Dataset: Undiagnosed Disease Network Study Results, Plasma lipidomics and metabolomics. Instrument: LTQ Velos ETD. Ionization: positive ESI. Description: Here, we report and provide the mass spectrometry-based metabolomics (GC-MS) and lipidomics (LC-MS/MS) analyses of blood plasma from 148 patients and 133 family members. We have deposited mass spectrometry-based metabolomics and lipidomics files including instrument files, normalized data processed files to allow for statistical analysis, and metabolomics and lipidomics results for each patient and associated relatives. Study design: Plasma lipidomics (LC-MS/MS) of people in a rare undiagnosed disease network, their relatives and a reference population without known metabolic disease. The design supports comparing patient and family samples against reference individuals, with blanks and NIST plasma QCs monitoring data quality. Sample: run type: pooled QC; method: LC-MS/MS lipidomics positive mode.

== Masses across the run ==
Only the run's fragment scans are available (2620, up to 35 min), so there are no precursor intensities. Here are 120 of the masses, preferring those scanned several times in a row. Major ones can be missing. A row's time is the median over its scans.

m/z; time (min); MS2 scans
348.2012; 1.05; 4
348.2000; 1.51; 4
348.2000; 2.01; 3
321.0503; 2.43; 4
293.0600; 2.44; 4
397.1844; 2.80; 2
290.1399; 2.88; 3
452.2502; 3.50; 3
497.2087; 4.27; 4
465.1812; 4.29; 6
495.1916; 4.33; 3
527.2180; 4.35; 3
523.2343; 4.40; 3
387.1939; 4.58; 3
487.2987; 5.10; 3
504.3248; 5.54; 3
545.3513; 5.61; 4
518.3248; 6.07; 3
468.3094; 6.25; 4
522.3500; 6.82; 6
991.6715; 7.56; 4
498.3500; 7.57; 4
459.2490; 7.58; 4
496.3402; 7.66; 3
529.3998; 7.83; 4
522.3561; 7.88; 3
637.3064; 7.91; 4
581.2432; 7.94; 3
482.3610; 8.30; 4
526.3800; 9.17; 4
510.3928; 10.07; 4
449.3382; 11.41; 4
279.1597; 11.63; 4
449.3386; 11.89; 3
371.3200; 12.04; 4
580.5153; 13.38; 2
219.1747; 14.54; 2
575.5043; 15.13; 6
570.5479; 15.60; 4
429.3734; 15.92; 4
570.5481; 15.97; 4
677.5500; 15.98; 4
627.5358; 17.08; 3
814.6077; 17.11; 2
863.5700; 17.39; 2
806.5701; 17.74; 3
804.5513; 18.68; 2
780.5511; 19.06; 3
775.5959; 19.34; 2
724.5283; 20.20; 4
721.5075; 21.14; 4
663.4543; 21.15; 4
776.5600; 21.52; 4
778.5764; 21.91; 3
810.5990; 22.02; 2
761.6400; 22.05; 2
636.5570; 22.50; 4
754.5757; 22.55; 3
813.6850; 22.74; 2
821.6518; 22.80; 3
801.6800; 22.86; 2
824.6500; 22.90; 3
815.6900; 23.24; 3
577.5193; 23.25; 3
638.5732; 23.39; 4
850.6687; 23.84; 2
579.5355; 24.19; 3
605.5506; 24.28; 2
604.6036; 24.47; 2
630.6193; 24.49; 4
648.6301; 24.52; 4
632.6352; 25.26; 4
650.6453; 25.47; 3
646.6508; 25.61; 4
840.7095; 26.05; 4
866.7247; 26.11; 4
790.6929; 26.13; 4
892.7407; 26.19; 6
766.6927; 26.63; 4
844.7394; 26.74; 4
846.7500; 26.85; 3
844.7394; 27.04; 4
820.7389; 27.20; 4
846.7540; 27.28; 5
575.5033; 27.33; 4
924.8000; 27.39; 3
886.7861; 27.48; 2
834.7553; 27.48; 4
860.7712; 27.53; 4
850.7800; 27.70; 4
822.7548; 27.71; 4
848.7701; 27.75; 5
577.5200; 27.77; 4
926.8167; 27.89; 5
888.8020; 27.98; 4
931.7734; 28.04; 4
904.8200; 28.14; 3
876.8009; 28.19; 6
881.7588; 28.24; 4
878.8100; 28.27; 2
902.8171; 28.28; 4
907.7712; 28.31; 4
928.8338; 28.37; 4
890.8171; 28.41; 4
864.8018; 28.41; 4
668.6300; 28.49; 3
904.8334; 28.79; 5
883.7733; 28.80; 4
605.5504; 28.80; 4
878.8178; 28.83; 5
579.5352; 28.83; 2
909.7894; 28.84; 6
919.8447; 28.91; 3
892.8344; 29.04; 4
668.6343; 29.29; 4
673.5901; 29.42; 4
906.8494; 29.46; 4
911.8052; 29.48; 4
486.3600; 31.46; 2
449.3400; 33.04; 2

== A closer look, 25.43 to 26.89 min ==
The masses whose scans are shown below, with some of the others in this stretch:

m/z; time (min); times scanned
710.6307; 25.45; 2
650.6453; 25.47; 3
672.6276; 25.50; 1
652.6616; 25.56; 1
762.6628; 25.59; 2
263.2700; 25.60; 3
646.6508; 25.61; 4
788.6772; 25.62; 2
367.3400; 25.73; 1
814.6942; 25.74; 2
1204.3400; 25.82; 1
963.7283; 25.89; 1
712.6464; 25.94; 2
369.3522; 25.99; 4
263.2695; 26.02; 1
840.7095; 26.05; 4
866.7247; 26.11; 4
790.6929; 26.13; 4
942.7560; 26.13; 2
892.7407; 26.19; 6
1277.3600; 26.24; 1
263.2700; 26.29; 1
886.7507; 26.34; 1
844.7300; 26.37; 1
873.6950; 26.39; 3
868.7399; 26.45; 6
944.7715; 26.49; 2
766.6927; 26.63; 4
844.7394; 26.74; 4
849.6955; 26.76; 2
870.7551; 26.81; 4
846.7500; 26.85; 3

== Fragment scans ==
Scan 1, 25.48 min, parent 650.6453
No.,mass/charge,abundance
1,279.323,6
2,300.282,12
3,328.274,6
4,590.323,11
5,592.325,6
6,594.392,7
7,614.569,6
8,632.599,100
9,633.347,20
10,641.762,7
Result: Ion formula C42H84NO3+; adduct and structure open. This scan alone may not settle the call.

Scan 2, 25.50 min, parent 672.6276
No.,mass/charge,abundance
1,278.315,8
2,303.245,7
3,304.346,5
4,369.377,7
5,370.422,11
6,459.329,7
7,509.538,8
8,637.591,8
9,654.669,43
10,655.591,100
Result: Ion formula C42H83NNaO3+; adduct and structure open. Another ion of the same compound would help confirm this.

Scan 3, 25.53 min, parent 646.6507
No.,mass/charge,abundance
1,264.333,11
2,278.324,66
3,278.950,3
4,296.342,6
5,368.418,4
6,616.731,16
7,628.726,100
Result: Ion formula C43H84NO2+; adduct and structure open. This scan alone may not settle the call. Much of the strong signal is not assigned to this ion.

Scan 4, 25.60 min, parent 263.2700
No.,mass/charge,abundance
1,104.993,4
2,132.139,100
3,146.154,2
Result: Tentative composition C14H35N2O2+. Estimated probability 0.74.

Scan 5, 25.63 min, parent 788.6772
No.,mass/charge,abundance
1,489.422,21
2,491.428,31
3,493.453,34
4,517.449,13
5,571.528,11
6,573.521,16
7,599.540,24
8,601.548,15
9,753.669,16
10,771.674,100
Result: Fragments: 599.540 C40H71O3+, 517.449 C30H61O6+. Tentative composition C49H90NO6+.

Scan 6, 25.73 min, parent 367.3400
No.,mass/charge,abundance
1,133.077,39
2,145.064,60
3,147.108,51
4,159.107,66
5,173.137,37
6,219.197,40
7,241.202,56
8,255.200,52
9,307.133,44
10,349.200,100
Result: Small ions: 133.077 C8H9N2+. Formula: undetermined. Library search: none.

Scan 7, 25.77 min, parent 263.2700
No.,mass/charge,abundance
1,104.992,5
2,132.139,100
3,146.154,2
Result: Tentative composition C14H35N2O2+. Estimated probability 0.74.

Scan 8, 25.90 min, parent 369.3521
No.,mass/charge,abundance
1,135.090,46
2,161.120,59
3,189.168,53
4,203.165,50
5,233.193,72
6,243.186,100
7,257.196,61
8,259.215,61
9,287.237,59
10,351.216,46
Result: Tentative composition C27H45+. This scan alone may not settle the call.

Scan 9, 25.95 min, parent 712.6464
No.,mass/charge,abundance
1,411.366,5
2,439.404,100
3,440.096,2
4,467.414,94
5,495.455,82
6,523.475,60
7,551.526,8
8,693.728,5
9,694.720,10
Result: Ion formula C43H86NO6+; adduct and structure open. This scan alone may not settle the call.

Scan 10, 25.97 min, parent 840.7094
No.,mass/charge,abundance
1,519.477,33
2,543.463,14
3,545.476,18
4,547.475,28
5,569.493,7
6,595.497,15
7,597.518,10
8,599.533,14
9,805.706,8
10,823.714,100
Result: Assigned product ions: 547.475 C35H63O4+, 543.463 C32H63O6+, 519.477 C34H63O3+. Tentative composition C53H94NO6+.

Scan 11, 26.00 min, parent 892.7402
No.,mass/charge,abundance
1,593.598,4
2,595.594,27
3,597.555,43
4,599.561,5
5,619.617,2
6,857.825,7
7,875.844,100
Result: Ion formula C57H98NO6+; adduct and structure open. This scan alone may not settle the call. Much of the strong signal is not assigned to this ion.

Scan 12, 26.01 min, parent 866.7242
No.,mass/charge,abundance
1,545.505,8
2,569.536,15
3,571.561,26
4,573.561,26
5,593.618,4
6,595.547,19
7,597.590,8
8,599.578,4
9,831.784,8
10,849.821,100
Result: Assigned product ions: 595.547 C41H71O2+, 573.561 C39H73O2+. Tentative composition C55H96NO6+. Much of the strong signal is not assigned to this ion.

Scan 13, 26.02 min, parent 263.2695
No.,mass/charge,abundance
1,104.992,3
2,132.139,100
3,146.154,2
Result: Tentative composition C14H35N2O2+. Estimated probability 0.74.

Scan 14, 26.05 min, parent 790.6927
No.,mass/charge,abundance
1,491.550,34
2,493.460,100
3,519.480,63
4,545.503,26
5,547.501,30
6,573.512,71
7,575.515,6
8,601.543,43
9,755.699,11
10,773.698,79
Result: Tentative composition C49H92NO6+.

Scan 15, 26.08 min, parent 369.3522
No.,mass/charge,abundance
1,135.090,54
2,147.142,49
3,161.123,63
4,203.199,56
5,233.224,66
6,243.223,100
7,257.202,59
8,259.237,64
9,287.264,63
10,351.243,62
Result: Ion formula C27H45+; adduct and structure open. This scan alone may not settle the call. Much of the strong signal is not assigned to this ion.

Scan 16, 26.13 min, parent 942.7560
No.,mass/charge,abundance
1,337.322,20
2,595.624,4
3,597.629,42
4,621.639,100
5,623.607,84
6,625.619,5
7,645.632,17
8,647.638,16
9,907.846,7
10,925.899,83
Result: Tentative composition C61H100NO6+.

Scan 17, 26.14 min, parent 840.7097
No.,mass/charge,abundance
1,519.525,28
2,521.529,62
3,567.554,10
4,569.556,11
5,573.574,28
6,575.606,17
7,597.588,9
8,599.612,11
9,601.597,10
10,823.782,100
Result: Tentative composition C53H94NO6+.

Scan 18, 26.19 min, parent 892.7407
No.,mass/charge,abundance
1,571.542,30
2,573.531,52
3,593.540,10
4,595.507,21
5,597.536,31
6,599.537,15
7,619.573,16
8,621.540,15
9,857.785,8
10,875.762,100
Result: Tentative composition C57H98NO6+. This scan alone may not settle the call.

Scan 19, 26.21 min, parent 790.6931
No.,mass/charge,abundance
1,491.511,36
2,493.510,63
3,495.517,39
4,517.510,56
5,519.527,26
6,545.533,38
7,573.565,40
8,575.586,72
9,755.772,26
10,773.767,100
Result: Tentative composition C49H92NO6+.

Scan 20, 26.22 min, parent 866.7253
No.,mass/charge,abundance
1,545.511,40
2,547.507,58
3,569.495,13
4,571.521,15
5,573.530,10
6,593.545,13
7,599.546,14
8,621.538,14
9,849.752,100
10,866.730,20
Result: Tentative composition C55H96NO6+.

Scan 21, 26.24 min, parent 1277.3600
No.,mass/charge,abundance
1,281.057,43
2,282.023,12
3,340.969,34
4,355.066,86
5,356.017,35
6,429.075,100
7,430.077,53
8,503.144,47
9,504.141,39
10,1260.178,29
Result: Likely siloxane background ion. This scan alone may not settle the call. Estimated probability 0.93.

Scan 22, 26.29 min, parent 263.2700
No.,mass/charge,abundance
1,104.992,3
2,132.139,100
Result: Tentative composition C14H35N2O2+. Estimated probability 0.74.

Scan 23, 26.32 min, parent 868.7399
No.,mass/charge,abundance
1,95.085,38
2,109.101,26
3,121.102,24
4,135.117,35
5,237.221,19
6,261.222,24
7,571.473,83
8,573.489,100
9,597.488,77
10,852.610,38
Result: Level 3: TG 52:6 | C55H94O6 | [M+NH4]+. Only the total of carbons and double bonds is known.

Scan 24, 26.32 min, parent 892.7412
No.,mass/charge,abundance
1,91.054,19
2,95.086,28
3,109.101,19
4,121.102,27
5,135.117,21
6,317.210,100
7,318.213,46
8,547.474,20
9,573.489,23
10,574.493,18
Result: Fragments: 573.489 C37H65O4+, 135.117 C10H15+, 121.102 C9H13+, 95.086 C7H11+. Ion formula C57H98NO6+; adduct and structure open. Estimated probability 0.91.

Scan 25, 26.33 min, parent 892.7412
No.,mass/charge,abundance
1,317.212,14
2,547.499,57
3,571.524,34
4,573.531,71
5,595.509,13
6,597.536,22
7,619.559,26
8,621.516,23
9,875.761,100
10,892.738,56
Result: Tentative composition C57H98NO6+. Estimated probability 0.79.

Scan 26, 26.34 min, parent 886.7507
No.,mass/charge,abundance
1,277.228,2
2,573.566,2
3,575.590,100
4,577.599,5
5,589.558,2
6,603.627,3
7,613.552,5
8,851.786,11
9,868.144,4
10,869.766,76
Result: Tentative composition C55H100NO7+. This scan alone may not settle the call.

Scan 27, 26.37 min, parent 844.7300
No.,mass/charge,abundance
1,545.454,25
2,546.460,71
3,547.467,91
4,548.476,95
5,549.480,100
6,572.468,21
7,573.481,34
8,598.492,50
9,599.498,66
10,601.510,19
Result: Ion formula C53H96NO6+; adduct and structure open. The selected precursor is its M+2 isotope peak.

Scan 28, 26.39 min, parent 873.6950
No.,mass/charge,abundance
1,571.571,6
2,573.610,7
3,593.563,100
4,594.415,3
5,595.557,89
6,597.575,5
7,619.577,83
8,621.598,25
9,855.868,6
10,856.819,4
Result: Elutes with scan 23, and together they fit one molecule, C55H94O6, as [M+NH4]+ there and [M+Na]+ here. So this ion is probably C55H94NaO6+.

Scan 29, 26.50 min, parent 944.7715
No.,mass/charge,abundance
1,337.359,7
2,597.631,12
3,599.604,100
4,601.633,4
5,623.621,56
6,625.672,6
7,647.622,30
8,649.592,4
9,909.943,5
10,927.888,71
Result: Tentative composition C61H102NO6+. This scan alone may not settle the call. Estimated probability 0.84.

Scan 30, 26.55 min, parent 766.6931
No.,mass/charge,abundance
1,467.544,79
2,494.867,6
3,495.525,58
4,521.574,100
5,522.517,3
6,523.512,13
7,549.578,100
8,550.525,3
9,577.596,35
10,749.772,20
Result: Tentative composition C47H92NO6+. This scan alone may not settle the call.

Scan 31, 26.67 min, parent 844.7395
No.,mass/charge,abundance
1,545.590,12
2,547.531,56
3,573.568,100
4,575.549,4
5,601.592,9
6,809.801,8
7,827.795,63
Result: Ion formula C53H98NO6+; adduct and structure open. This scan alone may not settle the call.

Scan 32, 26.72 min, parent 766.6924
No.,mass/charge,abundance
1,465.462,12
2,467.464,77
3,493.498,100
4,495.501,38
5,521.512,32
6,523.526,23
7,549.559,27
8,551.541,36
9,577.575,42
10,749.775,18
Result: Ion formula C47H92NO6+; adduct and structure open. This scan alone may not settle the call.

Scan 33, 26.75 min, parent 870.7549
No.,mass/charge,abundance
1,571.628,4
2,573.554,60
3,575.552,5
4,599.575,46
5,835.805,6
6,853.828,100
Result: Ion formula C55H100NO6+; adduct and structure open. This scan alone may not settle the call.

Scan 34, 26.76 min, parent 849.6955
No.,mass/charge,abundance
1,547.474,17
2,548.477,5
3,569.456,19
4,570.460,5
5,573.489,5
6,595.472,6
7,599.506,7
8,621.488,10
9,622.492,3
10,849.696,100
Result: Assigned product ions: 621.488 C39H66NaO4+, 599.506 C39H67O4+, 573.489 C37H65O4+, 547.474 C35H63O4+. Tentative composition C53H94NaO6+.

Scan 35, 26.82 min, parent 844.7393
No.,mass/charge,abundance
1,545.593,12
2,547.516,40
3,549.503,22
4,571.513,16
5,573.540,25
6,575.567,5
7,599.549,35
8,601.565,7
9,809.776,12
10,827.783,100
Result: Tentative composition C53H98NO6+. This scan alone may not settle the call. Much of the strong signal is not assigned to this ion.

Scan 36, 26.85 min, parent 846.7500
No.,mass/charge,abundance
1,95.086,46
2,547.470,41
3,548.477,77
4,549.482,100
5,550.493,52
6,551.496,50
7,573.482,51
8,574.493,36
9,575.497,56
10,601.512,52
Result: Tentative composition C53H98NO6+. The selected precursor is its M+2 isotope peak.

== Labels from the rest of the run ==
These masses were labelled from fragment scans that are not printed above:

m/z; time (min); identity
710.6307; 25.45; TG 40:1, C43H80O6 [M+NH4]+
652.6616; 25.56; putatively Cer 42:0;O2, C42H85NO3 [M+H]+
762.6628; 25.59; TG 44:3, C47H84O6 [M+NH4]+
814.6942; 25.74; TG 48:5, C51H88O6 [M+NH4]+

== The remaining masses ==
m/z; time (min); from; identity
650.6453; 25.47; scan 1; probably C42H84NO3+
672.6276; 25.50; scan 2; probably C42H83NNaO3+
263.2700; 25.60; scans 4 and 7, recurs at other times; tentatively C14H35N2O2+ (perhaps background, or a peak's tail)
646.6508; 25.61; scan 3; probably C43H84NO2+ (the spectrum may be mixed)
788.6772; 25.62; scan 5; tentatively C49H90NO6+
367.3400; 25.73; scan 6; unknown
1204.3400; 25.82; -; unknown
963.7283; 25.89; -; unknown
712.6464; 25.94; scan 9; probably C43H86NO6+
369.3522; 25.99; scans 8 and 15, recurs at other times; tentatively C27H45+ (perhaps background, or a peak's tail)
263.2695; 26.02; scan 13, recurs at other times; tentatively C14H35N2O2+ (perhaps background, or a peak's tail)
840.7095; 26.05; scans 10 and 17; tentatively C53H94NO6+
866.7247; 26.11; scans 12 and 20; tentatively C55H96NO6+ (the spectrum may be mixed)
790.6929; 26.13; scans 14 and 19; tentatively C49H92NO6+
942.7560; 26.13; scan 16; tentatively C61H100NO6+
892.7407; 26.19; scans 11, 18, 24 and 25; probably C57H98NO6+ (the spectrum may be mixed)
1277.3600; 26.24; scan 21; probably a siloxane background ion
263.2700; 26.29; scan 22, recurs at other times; tentatively C14H35N2O2+ (perhaps background, or a peak's tail)
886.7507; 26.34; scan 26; tentatively C55H100NO7+
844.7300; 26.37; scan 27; perhaps an isotope peak of C53H96NO6+
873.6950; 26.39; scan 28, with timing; probably [M+Na]+ of the molecule that gives 868.7399 (TG 52:6)
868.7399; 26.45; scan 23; TG 52:6, C55H94O6 [M+NH4]+
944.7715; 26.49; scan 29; tentatively C61H102NO6+
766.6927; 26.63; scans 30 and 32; tentatively C47H92NO6+
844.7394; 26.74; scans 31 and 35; probably C53H98NO6+
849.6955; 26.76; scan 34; tentatively C53H94NaO6+
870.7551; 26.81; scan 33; probably C55H100NO6+
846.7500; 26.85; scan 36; perhaps an isotope peak of C53H98NO6+

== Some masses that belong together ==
- At 26.45 min, 2 masses probably come from one molecule, TG 52:6 (C55H94O6): 868.7399 [M+NH4]+ and 873.6950 [M+Na]+.